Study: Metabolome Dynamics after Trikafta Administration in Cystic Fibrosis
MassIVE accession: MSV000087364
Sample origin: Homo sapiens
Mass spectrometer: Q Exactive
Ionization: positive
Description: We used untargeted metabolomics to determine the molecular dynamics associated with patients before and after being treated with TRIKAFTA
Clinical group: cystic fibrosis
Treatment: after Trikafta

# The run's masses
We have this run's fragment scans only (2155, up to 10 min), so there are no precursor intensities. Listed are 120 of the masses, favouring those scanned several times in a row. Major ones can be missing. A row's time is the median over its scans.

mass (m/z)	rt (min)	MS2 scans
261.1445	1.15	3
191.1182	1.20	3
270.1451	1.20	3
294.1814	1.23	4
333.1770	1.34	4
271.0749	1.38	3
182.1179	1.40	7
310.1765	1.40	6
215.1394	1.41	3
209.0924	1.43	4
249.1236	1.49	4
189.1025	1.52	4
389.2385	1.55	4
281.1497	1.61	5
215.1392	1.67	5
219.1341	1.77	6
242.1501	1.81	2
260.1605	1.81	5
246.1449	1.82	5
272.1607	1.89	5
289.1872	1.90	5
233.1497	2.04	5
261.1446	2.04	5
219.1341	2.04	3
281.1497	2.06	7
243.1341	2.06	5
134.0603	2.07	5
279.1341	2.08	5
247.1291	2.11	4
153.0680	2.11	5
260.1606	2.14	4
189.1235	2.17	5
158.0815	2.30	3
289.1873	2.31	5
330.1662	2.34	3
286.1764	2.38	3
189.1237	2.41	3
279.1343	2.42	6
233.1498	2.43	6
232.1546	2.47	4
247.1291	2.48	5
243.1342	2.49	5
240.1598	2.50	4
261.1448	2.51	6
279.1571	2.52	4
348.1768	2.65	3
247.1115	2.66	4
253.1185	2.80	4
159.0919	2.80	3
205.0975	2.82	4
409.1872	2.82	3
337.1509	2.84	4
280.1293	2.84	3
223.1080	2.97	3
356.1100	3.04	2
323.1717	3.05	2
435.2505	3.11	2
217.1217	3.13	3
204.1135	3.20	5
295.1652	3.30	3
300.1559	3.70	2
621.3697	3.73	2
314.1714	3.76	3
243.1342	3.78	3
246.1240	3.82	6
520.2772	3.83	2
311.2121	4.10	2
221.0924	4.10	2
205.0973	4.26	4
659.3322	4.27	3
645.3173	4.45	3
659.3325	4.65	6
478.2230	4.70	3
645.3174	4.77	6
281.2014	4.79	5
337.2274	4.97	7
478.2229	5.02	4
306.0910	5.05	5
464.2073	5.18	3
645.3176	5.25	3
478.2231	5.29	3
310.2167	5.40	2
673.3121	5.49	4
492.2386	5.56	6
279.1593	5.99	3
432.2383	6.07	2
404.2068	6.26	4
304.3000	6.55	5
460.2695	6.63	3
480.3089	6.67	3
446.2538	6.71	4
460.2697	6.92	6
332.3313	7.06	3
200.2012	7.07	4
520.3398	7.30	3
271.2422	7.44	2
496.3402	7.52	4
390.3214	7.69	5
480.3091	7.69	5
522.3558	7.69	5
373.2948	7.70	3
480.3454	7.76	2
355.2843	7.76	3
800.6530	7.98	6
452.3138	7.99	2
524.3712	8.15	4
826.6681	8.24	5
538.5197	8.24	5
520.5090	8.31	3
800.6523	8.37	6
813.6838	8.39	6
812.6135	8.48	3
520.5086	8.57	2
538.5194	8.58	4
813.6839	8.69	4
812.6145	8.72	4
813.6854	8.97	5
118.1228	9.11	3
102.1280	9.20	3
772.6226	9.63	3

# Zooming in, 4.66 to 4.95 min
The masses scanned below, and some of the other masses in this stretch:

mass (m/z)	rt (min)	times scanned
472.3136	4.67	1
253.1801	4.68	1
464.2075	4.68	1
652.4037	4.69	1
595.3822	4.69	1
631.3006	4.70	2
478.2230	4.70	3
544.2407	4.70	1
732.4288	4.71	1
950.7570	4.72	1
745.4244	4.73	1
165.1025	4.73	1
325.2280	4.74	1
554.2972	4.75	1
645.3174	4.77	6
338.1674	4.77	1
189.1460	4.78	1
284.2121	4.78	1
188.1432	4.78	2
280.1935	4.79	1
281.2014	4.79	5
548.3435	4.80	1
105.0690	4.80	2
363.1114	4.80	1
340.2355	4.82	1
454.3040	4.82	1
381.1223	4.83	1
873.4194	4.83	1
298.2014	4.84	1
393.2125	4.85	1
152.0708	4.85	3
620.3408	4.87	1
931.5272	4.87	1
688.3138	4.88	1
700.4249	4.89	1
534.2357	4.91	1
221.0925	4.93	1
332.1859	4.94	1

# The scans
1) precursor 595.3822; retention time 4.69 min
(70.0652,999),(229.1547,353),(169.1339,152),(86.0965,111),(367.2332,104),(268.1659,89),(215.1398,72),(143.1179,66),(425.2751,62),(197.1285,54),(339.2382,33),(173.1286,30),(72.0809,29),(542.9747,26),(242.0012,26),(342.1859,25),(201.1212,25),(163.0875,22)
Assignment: C29H51N6O7+; most likely C29H50N6O7 as [M+H]+. No structure assigned.
Peak assignments: 425.2751 C21H37N4O5+ | 367.2332 C18H31N4O4+ | 268.1659 C13H22N3O3+ | 229.1547 C11H21N2O3+ | 215.1398 C10H19N2O3+ | 197.1285 C10H17N2O2+ | 169.1339 C9H17N2O+ | 143.1179 C7H15N2O+ | 86.0965 C5H12N+ | 70.0652 C4H8N+

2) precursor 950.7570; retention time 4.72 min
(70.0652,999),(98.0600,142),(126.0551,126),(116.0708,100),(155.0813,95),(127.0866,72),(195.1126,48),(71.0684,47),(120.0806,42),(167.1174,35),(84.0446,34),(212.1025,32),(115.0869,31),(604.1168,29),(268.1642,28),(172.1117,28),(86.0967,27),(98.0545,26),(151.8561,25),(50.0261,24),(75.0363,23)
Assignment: Low-mass fragments fit 155.0813 C7H11N2O2+, 127.0866 C6H11N2O+, 126.0551 C6H8NO2+, 116.0708 C5H10NO2+, 98.0600 C5H8NO+, 70.0652 C4H8N+. Possible markers: 70.0652 (proline immonium).

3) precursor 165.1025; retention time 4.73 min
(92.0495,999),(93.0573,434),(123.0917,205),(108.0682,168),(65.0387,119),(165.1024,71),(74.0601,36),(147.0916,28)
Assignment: Level 3: C9H12N2O | [M+H]+ | CC(=O)N(C)Nc1ccccc1 or isomer.
Peak assignments: 165.1024 C9H13N2O+ (precursor) | 108.0682 C6H8N2+• | 93.0573 C6H7N+• | 92.0495 C6H6N+ loss of C3H7NO | 74.0601 C3H8NO+ loss of C6H5N | 65.0387 C5H5+

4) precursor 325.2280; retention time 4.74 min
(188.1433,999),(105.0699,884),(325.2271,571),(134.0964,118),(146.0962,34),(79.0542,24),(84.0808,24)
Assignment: Ion formula C21H29N2O+; adduct and structure open.
Peak assignments: 325.2271 C21H29N2O+ (precursor) | 188.1433 C13H18N+ | 134.0964 C9H12N+ | 105.0699 C8H9+

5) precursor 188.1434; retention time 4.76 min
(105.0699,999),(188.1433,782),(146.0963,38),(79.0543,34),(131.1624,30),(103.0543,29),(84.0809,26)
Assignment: Ion formula C13H18N+; adduct and structure open.
Peak assignments: 188.1433 C13H18N+ (precursor) | 105.0699 C8H9+ loss of C5H9N

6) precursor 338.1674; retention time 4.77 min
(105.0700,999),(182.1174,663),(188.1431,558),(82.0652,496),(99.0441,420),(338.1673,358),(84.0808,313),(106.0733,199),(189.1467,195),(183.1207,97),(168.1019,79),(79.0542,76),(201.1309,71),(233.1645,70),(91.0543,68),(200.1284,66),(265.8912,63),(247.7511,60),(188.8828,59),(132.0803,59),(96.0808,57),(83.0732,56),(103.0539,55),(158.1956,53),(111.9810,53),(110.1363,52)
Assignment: Low-mass fragments fit 132.0803 C9H10N+, 105.0700 C8H9+, 103.0539 C8H7+, 99.0441 C5H7O2+, 96.0808 C6H10N+, 91.0543 C7H7+, 84.0808 C5H10N+, 82.0652 C5H8N+, 79.0542 C6H7+. Possible markers: 84.0808 (lysine or pipecolate immonium).

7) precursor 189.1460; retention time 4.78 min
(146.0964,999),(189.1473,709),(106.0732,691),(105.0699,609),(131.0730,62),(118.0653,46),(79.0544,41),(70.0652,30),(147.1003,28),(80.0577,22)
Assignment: Unknown.

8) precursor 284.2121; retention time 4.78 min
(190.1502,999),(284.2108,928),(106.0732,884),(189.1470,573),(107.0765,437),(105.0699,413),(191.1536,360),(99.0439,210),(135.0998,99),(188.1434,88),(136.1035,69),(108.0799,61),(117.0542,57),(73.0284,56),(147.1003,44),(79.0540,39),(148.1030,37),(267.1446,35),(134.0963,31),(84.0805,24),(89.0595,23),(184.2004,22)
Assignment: Low-mass fragments fit 105.0699 C8H9+, 73.0284 C3H5O2+.

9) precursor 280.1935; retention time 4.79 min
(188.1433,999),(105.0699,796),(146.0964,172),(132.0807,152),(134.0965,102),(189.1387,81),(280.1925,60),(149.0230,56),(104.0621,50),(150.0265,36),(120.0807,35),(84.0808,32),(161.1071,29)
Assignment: Unknown.

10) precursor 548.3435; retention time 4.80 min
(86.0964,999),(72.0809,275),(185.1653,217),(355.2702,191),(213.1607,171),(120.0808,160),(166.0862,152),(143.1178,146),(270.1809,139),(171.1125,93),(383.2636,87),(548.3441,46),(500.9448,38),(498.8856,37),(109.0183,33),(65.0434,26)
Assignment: C28H46N5O6+; most likely C28H45N5O6 as [M+H]+. No structure assigned.
Peak assignments: 548.3441 C28H46N5O6+ (precursor) | 355.2702 C18H35N4O3+ | 270.1809 C13H24N3O3+ | 213.1607 C11H21N2O2+ | 185.1653 C10H21N2O+ | 171.1125 C8H15N2O2+ | 166.0862 C9H12NO2+ | 143.1178 C7H15N2O+ | 120.0808 C8H10N+ | 86.0964 C5H12N+ | 72.0809 C4H10N+

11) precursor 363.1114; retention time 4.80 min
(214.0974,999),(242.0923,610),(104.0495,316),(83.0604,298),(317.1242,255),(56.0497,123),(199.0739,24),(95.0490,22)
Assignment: Low-mass fragments fit 104.0495 C7H6N+, 83.0604 C4H7N2+, 56.0497 C3H6N+. Ranked ion formulas (unconfirmed): C16H19N4O4S+ 0.09.

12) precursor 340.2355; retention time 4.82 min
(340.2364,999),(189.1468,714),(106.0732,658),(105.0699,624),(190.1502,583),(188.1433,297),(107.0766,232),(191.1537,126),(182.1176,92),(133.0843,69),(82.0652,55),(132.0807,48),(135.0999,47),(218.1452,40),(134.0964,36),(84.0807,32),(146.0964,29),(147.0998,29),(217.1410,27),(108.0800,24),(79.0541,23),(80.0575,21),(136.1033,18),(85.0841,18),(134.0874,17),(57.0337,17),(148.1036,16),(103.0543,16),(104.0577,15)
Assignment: Low-mass fragments fit 134.0964 C9H12N+, 132.0807 C9H10N+, 105.0699 C8H9+, 82.0652 C5H8N+.

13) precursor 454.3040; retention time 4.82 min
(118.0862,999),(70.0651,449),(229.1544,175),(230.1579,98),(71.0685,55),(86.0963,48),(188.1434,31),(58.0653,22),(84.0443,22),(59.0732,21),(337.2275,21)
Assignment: Low-mass fragments fit 118.0862 C5H12NO2+, 70.0651 C4H8N+. Possible markers: 70.0651 (proline immonium). Ranked ion formulas (unconfirmed): C25H41N3NaO3+ 0.08.

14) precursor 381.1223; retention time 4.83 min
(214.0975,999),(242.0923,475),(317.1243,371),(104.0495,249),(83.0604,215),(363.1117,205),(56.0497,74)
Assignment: Ion formula probably C16H21N4O5S+.
Peak assignments: 363.1117 C16H19N4O4S+ loss of H2O | 317.1243 C15H17N4O4+ loss of CH4OS | 242.0923 C13H12N3O2+ | 214.0975 C12H12N3O+ | 104.0495 C7H6N+ | 83.0604 C4H7N2+ | 56.0497 C3H6N+

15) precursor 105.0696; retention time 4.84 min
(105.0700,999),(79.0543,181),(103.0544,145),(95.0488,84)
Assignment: Ion formula C8H9+; adduct and structure open.

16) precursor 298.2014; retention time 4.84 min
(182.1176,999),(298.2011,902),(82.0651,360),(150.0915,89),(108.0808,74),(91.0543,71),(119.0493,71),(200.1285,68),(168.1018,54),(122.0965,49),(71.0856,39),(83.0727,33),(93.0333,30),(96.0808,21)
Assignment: Ion formula C16H28NO4+; adduct and structure open.
Peak assignments: 298.2011 C16H28NO4+ (precursor) | 200.1285 C10H18NO3+ loss of C6H10O | 182.1176 C10H16NO2+ | 168.1018 C9H14NO2+ | 150.0915 C9H12NO+ | 122.0965 C8H12N+ | 119.0493 C8H7O+ | 108.0808 C7H10N+ | 91.0543 C7H7+ | 82.0651 C5H8N+

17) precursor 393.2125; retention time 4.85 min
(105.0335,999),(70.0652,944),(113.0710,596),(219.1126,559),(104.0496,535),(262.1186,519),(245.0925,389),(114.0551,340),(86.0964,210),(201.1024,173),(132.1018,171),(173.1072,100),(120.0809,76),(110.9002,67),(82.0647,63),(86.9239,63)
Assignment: Low-mass fragments fit 173.1072 C11H13N2+, 132.1018 C6H14NO2+, 120.0809 C8H10N+, 114.0551 C5H8NO2+, 113.0710 C5H9N2O+, 104.0496 C7H6N+, 86.0964 C5H12N+, 82.0647 C5H8N+, 70.0652 C4H8N+. Possible markers: 86.0964 (leucine or isoleucine immonium), 70.0652 (proline immonium). Ranked ion formulas (unconfirmed): C19H29N4O5+ 0.10.

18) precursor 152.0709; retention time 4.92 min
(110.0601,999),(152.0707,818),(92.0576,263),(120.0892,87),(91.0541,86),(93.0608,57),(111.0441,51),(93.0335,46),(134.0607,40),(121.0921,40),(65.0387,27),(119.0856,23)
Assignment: Likely Acetaminophen, CC(=O)Nc1ccc(O)cc1 (C8H9NO2, [M+H]+).
Peak assignments: 152.0707 C8H10NO2+ (precursor) | 111.0441 C6H7O2+ loss of C2H3N | 110.0601 C6H8NO+ loss of C2H2O | 93.0335 C6H5O+ loss of C2H5NO | 91.0541 C7H7+ loss of CH3NO2
Structure candidates for C8H9NO2 [M+H]+, most likely first: Acetaminophen, CC(=O)Nc1ccc(O)cc1, p=0.86 | none of these, p=0.14

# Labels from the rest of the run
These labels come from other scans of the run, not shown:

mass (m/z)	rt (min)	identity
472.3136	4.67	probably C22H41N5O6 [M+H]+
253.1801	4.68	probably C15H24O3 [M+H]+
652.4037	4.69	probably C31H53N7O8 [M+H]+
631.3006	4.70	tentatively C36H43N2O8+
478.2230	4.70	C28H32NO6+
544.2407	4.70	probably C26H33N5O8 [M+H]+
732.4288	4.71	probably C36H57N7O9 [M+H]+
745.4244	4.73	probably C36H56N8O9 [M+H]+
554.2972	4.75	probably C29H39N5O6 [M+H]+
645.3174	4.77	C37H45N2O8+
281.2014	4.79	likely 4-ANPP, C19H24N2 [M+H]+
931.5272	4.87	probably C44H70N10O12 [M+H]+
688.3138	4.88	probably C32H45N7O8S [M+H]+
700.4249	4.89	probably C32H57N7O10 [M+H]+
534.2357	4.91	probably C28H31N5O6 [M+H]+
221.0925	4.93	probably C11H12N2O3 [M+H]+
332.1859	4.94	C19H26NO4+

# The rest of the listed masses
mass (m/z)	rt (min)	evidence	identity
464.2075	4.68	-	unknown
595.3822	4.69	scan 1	probably C29H50N6O7 [M+H]+
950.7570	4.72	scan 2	unknown
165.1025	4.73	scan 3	tentatively CC(=O)N(C)Nc1ccccc1 or an isomer, C9H12N2O [M+H]+
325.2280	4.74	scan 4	C21H29N2O+
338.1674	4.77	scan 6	unknown
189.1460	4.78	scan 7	unknown
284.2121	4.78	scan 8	unknown
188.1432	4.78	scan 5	C13H18N+
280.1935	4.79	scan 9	unknown
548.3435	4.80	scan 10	probably C28H45N5O6 [M+H]+
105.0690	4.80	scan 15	probably C8H9+
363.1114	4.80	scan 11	unknown
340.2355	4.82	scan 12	unknown
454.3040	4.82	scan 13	unknown
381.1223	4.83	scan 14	tentatively C16H21N4O5S+
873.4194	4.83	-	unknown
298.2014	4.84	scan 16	C16H28NO4+
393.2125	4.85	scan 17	unknown
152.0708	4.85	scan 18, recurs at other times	likely Acetaminophen, C8H9NO2 [M+H]+ (perhaps background, or a peak's tail)
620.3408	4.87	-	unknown